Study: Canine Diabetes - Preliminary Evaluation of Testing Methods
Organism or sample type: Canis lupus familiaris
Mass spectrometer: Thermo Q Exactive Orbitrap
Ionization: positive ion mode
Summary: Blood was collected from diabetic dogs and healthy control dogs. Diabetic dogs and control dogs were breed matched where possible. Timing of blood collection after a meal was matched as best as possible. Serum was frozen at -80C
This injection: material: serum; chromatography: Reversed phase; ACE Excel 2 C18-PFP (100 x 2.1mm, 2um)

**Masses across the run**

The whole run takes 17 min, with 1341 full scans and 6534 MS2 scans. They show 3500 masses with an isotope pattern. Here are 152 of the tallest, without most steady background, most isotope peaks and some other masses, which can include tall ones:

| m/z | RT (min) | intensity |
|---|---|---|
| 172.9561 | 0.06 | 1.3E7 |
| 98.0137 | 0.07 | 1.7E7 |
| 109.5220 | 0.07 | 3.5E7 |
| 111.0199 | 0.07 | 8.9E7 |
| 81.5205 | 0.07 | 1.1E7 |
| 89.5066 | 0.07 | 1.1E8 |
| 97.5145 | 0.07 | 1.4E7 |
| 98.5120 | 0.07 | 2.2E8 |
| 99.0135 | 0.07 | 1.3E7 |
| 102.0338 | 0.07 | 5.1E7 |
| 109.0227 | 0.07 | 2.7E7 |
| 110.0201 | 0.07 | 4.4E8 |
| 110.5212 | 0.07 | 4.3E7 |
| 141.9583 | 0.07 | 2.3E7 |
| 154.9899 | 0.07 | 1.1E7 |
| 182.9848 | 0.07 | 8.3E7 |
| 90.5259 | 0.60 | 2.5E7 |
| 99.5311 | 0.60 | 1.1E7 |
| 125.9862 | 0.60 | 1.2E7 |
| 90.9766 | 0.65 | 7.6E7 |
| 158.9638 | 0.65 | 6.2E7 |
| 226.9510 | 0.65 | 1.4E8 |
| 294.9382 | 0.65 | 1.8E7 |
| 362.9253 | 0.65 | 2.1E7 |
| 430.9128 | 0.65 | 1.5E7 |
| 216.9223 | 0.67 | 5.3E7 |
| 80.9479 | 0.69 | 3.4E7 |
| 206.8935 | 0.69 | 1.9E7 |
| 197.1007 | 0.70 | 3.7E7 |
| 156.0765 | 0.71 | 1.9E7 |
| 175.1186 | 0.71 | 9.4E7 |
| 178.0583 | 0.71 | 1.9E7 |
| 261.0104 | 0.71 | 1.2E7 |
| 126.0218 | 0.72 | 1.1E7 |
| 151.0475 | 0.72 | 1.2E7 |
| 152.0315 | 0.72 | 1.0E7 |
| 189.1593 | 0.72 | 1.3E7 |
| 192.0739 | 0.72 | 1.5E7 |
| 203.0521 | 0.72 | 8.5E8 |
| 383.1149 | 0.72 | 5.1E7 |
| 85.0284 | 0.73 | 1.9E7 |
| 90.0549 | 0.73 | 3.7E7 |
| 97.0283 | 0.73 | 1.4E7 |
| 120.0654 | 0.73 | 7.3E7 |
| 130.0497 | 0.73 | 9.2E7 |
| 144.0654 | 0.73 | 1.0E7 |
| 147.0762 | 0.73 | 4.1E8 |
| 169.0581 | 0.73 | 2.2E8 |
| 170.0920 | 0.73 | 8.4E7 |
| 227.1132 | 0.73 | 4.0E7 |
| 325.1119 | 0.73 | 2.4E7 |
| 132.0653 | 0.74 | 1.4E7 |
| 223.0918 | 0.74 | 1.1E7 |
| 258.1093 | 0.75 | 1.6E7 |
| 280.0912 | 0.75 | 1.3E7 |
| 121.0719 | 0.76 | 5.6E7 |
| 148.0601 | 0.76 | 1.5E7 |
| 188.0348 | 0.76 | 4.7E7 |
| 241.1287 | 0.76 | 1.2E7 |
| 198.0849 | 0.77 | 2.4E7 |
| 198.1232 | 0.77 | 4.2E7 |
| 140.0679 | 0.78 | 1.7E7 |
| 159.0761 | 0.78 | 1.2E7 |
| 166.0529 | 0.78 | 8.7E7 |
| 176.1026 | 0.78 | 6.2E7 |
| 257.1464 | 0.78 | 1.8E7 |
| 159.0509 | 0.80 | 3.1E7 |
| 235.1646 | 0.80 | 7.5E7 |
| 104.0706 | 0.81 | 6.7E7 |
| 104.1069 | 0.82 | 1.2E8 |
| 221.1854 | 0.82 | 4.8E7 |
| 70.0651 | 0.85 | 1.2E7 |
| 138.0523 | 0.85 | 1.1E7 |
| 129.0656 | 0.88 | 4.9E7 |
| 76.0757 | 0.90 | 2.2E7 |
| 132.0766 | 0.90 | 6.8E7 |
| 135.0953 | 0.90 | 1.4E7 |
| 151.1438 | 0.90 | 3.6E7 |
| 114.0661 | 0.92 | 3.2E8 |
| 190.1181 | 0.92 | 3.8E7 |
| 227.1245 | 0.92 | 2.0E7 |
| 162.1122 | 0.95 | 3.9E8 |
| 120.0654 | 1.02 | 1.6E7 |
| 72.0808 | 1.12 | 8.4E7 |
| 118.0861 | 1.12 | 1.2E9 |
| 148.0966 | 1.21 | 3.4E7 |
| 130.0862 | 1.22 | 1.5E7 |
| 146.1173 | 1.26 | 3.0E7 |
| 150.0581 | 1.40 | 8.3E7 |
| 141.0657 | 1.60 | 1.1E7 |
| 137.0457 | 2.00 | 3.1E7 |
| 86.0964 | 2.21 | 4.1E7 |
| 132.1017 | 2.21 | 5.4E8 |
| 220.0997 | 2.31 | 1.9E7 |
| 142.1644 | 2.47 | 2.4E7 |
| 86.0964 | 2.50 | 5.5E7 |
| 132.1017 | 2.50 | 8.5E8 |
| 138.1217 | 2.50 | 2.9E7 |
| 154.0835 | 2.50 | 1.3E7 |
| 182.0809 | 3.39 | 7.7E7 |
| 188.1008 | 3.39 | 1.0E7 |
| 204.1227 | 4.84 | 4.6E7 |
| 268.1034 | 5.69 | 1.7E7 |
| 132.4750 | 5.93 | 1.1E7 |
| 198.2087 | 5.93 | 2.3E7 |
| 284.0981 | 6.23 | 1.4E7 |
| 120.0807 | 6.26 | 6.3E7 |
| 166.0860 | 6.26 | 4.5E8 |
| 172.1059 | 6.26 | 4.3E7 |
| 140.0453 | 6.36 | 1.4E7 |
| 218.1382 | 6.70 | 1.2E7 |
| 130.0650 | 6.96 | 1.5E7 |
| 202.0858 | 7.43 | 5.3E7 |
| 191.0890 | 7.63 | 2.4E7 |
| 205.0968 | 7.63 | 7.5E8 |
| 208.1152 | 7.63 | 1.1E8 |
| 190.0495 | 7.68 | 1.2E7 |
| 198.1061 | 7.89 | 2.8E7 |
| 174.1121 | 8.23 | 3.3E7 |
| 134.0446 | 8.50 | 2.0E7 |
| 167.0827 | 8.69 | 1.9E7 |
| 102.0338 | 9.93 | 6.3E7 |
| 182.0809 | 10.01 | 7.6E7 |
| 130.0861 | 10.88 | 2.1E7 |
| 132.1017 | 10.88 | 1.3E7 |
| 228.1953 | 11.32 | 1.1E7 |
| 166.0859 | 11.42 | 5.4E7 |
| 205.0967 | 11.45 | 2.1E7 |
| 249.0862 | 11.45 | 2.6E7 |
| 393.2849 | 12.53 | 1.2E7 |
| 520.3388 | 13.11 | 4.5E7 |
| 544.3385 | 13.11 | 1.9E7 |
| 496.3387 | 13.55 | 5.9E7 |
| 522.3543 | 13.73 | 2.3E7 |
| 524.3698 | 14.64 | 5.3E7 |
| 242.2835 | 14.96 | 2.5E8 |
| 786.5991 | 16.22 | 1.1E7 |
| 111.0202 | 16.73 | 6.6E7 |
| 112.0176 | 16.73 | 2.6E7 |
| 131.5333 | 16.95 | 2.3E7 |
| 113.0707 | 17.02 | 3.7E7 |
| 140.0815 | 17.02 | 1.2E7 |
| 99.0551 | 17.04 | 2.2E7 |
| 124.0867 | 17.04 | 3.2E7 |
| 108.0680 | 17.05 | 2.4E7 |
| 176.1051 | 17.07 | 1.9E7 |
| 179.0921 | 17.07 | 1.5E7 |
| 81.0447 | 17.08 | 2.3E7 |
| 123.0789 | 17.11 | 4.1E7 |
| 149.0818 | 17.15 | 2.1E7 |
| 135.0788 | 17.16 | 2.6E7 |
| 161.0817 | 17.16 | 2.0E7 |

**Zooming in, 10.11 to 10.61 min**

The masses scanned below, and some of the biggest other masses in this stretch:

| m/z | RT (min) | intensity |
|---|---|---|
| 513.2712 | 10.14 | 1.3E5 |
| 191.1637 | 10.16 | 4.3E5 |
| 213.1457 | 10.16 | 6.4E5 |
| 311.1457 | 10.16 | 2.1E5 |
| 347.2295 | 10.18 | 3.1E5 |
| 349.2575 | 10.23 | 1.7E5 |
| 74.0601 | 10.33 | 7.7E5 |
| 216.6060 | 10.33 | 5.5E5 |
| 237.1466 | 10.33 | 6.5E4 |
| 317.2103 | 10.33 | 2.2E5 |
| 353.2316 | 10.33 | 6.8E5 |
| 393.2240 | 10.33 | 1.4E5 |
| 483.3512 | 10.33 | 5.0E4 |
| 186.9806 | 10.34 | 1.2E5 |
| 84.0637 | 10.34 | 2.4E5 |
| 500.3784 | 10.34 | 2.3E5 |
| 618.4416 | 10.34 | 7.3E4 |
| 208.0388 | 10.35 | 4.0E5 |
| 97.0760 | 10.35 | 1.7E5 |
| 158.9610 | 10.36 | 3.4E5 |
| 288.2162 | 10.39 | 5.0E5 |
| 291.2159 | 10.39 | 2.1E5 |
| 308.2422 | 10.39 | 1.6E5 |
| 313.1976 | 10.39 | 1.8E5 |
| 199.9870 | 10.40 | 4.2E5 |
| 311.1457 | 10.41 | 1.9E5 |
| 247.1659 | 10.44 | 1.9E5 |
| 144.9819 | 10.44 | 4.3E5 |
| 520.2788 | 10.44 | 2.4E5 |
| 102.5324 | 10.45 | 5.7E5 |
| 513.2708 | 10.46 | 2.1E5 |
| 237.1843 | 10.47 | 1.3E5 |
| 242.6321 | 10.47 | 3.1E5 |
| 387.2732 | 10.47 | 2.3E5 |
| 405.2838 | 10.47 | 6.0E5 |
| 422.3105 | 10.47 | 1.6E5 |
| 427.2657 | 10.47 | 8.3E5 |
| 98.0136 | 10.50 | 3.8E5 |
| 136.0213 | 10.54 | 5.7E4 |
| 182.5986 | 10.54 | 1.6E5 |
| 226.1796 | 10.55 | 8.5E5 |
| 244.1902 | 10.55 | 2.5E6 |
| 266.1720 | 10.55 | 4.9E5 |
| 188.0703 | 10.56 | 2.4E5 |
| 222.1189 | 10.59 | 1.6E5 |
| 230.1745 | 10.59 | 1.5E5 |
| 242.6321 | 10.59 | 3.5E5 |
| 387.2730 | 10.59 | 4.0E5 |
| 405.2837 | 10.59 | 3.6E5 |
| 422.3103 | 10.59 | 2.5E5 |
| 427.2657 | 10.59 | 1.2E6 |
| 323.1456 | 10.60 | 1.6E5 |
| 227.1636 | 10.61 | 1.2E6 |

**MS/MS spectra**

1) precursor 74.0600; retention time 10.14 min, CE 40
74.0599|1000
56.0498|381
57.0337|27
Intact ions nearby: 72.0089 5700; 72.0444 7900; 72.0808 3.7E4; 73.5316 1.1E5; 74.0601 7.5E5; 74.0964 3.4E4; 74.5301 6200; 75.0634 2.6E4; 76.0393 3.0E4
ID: Tentatively Aminoacetone, CC(=O)CN (C3H7NO, [M+H]+). Confidence 0.52.
Candidates for C3H7NO [M+H]+, with the chance of each:
- 0.52 Aminoacetone, CC(=O)CN
- 0.48 other
Fragment ions:
- 56.0498 C3H6N+ (H2O lost)
- 57.0337 C3H5O+ (NH3 lost)
- 74.0599 precursor

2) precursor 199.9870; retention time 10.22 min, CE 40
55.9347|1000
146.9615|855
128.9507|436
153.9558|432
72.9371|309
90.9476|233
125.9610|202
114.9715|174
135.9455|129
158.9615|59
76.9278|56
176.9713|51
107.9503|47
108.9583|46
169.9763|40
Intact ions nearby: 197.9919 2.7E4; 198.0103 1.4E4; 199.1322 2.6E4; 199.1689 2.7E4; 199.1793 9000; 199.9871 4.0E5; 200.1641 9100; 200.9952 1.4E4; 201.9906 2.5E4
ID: Reads as inorganic or metal-containing ion. Confidence 0.80.

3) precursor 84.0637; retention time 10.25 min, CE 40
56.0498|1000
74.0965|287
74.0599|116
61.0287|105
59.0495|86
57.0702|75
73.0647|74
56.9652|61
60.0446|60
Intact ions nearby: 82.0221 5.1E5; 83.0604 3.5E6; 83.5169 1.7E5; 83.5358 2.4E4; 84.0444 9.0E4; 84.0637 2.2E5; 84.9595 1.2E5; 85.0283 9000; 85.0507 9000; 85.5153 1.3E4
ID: The ion is C4H7N2+. What was isolated is the M+1 isotope of that ion. Confidence 0.96. The spectrum may be mixed.

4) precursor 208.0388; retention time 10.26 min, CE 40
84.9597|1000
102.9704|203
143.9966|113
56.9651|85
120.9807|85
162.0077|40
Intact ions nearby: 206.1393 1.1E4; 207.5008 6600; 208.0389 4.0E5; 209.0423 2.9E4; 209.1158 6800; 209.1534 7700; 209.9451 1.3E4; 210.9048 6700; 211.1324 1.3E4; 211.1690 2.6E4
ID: Reads as inorganic or metal-containing ion. Confidence 0.80.

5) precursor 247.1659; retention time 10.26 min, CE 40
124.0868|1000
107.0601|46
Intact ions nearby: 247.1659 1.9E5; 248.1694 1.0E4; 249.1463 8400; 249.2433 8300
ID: The ion is C12H19N6+. A better scan would help confirm this. Confidence 0.98.
Fragment ions:
- 107.0601 C6H7N2+
- 124.0868 C6H10N3+

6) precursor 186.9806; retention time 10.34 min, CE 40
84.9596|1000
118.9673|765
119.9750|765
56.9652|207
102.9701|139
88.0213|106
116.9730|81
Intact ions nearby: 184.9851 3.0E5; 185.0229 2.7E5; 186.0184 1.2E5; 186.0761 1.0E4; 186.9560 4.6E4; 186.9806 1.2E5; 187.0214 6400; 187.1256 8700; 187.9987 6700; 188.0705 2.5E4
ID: Reads as inorganic or metal-containing ion. Confidence 0.80.

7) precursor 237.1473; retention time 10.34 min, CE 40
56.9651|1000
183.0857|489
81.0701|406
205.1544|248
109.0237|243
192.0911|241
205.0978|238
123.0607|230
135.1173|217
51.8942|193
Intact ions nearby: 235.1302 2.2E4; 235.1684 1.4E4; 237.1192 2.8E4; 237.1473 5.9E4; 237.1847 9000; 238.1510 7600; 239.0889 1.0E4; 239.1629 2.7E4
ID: Not annotated.

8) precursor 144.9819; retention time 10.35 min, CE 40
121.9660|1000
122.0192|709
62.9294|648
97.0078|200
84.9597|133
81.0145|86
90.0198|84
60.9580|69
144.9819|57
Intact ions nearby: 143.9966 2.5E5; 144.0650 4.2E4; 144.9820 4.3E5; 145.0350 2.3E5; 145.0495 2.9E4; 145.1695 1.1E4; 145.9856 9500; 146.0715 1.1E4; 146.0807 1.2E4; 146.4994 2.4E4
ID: Reads as inorganic or metal-containing ion. Confidence 0.80.

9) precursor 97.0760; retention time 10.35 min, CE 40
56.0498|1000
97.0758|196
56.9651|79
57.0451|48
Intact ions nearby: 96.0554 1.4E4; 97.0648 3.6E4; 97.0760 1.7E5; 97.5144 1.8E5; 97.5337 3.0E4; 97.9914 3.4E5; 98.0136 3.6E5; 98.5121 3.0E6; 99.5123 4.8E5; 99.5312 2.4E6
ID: The ion is C5H9N2+. Confidence 0.99.
Fragment ions:
- 56.0498 C3H6N+ (C2H3N lost)
- 57.0451 C2H5N2+ (C3H4 lost)
- 97.0758 precursor

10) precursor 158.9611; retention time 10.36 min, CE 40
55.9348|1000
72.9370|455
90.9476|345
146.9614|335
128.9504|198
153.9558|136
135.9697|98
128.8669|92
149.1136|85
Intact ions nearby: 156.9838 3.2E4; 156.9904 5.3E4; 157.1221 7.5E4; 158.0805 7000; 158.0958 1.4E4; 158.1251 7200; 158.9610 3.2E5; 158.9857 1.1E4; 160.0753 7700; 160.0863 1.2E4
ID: Reads as inorganic or metal-containing ion. Confidence 0.80.

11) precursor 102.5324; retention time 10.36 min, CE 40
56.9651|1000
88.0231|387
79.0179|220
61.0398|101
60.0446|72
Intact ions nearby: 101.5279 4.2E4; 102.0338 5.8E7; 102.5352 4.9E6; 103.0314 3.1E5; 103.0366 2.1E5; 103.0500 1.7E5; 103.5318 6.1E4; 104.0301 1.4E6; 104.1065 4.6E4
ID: No annotation. The spectrum may be mixed.

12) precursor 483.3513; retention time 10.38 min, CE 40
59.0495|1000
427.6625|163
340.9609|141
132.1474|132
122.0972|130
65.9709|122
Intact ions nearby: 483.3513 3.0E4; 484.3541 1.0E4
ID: Likely PPG (8), CC(O)COC(C)COC(C)COC(C)COC(C)COC(C)COC(C)COC(C)CO (C24H50O9, [M+H]+). Confidence 0.76.
Candidates for C24H50O9 [M+H]+, with the chance of each:
- 0.76 PPG (8), CC(O)COC(C)COC(C)COC(C)COC(C)COC(C)COC(C)COC(C)CO
- 0.24 other
Fragment ions:
- 59.0495 C3H7O+

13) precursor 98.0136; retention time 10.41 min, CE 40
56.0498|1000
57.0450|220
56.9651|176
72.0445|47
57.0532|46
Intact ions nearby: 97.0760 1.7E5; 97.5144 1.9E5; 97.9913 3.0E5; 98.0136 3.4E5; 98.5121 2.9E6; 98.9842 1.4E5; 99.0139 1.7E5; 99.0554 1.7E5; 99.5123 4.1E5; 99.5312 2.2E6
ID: No annotation. The spectrum may be mixed.

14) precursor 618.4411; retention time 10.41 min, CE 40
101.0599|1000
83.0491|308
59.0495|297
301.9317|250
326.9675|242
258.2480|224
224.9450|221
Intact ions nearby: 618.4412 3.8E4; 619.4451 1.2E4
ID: Unknown.

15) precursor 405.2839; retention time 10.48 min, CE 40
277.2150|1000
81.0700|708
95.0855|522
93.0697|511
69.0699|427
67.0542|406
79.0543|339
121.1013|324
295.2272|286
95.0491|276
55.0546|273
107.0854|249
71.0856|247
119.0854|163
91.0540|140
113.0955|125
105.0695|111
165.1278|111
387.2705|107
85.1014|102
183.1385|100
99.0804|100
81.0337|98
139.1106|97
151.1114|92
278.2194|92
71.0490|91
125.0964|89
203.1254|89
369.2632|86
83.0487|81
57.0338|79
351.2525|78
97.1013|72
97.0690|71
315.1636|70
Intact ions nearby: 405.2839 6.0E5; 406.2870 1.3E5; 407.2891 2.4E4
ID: C21H41O7+; most likely C21H40O7 as [M+H]+. No structure assigned. Confidence 0.98.
Fragment ions:
- 55.0546 C4H7+
- 57.0338 C3H5O+
- 67.0542 C5H7+
- 69.0699 C5H9+
- 71.0490 C4H7O+
- 71.0856 C5H11+
- 79.0543 C6H7+
- 81.0337 C5H5O+
- 81.0700 C6H9+
- 83.0487 C5H7O+
- 85.1014 C6H13+
- 91.0540 C7H7+
- 93.0697 C7H9+
- 95.0491 C6H7O+
- 95.0855 C7H11+
- 97.1013 C7H13+
- 99.0804 C6H11O+
- 105.0695 C8H9+
- 107.0854 C8H11+
- 113.0955 C7H13O+
- 119.0854 C9H11+
- 121.1013 C9H13+
- 125.0964 C8H13O+
- 151.1114 C10H15O+
- 165.1278 C11H17O+
- 183.1385 C11H19O2+
- 295.2272 C18H31O3+
- 351.2525 C21H35O4+ (3 H2O lost)
- 369.2632 C21H37O5+ (2 H2O lost)

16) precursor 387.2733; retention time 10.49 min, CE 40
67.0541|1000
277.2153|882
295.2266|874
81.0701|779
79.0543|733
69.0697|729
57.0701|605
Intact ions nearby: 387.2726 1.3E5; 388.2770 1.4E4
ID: Comes out with scan 15, and the two masses fit one molecule, C21H40O7, as [M+H]+ there and [M+H-H2O]+ here. So this ion is probably C21H39O6+.
Fragment ions:
- 57.0701 C4H9+
- 67.0541 C5H7+
- 69.0697 C5H9+
- 79.0543 C6H7+
- 81.0701 C6H9+
- 277.2153 C18H29O2+
- 295.2266 C18H31O3+ (C3H8O3 lost)

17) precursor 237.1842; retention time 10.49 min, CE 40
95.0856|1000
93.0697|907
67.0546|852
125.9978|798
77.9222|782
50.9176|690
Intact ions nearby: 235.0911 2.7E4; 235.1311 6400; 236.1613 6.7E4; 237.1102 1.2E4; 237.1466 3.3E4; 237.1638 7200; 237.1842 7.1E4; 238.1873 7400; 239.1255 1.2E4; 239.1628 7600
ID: Best ion formula, uncertain: C15H25O2+. Confidence 0.89.
Fragment ions:
- 67.0546 C5H7+
- 93.0697 C7H9+
- 95.0856 C7H11+

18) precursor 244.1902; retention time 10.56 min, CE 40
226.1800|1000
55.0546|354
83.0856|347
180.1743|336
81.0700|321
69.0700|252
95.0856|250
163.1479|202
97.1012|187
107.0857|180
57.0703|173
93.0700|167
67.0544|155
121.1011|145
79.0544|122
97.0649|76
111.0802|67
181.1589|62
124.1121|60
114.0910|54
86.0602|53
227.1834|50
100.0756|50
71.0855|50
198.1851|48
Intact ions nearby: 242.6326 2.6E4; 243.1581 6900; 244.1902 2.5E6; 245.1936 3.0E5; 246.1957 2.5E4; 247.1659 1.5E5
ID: C13H26NO3+; most likely C13H25NO3 as [M+H]+. No structure assigned. Confidence 0.96. Class: Fatty Acyls.
Candidates for C13H25NO3 [M+H]+, with the chance of each:
- 0.21 13-amino-13-oxotridecanoic acid, NC(=O)CCCCCCCCCCCC(=O)O (in silico)
- 0.79 other
Fragment ions:
- 55.0546 C4H7+
- 57.0703 C4H9+
- 67.0544 C5H7+
- 69.0700 C5H9+
- 71.0855 C5H11+
- 79.0544 C6H7+
- 81.0700 C6H9+
- 83.0856 C6H11+
- 86.0602 C4H8NO+
- 93.0700 C7H9+
- 95.0856 C7H11+
- 97.0649 C6H9O+
- 97.1012 C7H13+
- 100.0756 C5H10NO+
- 107.0857 C8H11+
- 111.0802 C7H11O+
- 114.0910 C6H12NO+
- 121.1011 C9H13+
- 124.1121 C8H14N+
- 163.1479 C12H19+
- 180.1743 C12H22N+ (CH2O2 + H2O lost)
- 181.1589 C12H21O+ (CH5NO2 lost)
- 198.1851 C12H24NO+ (CH2O2 lost)
- 226.1800 C13H24NO2+ (H2O lost)

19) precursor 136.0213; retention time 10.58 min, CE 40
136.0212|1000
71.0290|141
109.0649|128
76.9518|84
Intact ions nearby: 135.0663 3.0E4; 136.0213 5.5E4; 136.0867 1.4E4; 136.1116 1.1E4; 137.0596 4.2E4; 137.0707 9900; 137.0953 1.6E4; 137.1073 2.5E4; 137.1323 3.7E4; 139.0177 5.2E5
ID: Best ion formula, uncertain: C7H6NS+.

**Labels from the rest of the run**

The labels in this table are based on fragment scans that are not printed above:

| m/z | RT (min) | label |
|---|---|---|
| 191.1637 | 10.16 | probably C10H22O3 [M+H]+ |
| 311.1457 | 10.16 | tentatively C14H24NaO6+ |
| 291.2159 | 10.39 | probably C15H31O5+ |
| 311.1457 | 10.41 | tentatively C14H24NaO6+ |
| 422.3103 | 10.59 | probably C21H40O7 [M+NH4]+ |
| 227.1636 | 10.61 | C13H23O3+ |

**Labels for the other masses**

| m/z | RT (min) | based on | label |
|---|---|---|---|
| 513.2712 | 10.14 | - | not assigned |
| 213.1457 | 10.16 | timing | probably [M+Na]+ of the molecule that gives 191.1637 (C10H22O3) |
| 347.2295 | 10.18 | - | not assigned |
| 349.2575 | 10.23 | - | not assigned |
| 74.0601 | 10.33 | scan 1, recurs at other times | tentatively Aminoacetone, C3H7NO [M+H]+ (perhaps background, or a peak's tail) |
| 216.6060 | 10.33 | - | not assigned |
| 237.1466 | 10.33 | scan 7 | not assigned |
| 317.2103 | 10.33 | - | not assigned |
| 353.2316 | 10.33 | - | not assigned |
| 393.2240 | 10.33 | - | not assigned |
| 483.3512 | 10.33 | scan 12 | likely PPG (8), C24H50O9 [M+H]+, usually a lab contaminant |
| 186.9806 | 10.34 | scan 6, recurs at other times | probably an inorganic or metal-containing ion (perhaps background, or a peak's tail) |
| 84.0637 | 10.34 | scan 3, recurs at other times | perhaps an isotope peak of C4H7N2+ (perhaps background, or a peak's tail) |
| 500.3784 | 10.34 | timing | probably [M+NH4]+ of the molecule that gives 483.3512 (likely PPG (8)), usually a lab contaminant |
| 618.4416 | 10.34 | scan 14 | not assigned |
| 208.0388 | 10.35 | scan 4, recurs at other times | probably an inorganic or metal-containing ion (perhaps background, or a peak's tail) |
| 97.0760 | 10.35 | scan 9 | C5H9N2+ |
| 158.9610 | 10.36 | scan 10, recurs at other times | probably an inorganic or metal-containing ion (perhaps background, or a peak's tail) |
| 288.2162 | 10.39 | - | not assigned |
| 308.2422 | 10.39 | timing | probably [M+NH4]+ of the molecule that gives 291.2159 (C15H30O5) |
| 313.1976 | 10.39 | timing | probably [M+Na]+ of the molecule that gives 291.2159 (C15H30O5) |
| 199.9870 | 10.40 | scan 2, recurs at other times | probably an inorganic or metal-containing ion (perhaps background, or a peak's tail) |
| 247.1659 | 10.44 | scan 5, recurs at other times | probably C12H19N6+ (perhaps background, or a peak's tail) |
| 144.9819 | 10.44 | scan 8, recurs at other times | probably an inorganic or metal-containing ion (perhaps background, or a peak's tail) |
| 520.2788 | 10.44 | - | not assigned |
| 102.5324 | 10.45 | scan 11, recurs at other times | not assigned (perhaps background, or a peak's tail) |
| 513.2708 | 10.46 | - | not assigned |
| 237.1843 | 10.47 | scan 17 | tentatively C15H25O2+ |
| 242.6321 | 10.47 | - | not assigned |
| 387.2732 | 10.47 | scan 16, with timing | probably [M+H-H2O]+ of the molecule that gives 405.2838 (C21H40O7) |
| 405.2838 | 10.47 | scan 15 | probably C21H40O7 [M+H]+ |
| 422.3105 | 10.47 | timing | probably [M+NH4]+ of the molecule that gives 405.2838 (C21H40O7) |
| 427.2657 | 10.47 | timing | probably [M+Na]+ of the molecule that gives 405.2838 (C21H40O7) |
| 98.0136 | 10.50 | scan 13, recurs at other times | not assigned (perhaps background, or a peak's tail) |
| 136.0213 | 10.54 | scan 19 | tentatively C7H6NS+ |
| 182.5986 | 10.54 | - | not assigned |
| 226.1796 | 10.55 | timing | probably [M+H-H2O]+ of the molecule that gives 244.1902 (C13H25NO3) |
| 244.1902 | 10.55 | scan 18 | probably C13H25NO3 [M+H]+ |
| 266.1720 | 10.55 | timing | probably [M+Na]+ of the molecule that gives 244.1902 (C13H25NO3) |
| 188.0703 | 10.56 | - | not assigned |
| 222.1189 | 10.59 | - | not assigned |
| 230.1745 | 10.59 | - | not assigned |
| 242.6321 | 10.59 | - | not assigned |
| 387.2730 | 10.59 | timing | probably [M+H-H2O]+ of the molecule that gives 422.3103 (C21H40O7) |
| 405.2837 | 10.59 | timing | probably [M+H]+ of the molecule that gives 422.3103 (C21H40O7) |
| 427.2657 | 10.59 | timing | probably [M+Na]+ of the molecule that gives 422.3103 (C21H40O7) |
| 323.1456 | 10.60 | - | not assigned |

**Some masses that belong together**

- At 10.16 min, 2 masses probably come from one molecule, C10H22O3: 191.1637 [M+H]+ and 213.1457 [M+Na]+.
- At 10.33 min, 2 masses probably come from one molecule, likely PPG (8) (C24H50O9), usually a lab contaminant: 483.3512 [M+H]+ and 500.3784 [M+NH4]+.
- At 10.39 min, 3 masses probably come from one molecule, C15H30O5: 291.2159 [M+H]+, 313.1976 [M+Na]+ and 308.2422 [M+NH4]+.
- At 10.47 min, 4 masses probably come from one molecule, C21H40O7: 405.2838 [M+H]+, 427.2657 [M+Na]+, 422.3105 [M+NH4]+ and 387.2732 [M+H-H2O]+.
- At 10.55 min, 3 masses probably come from one molecule, C13H25NO3: 244.1902 [M+H]+, 266.1720 [M+Na]+ and 226.1796 [M+H-H2O]+.
- At 10.59 min, 4 masses probably come from one molecule, C21H40O7: 422.3103 [M+NH4]+, 405.2837 [M+H]+, 427.2657 [M+Na]+ and 387.2730 [M+H-H2O]+.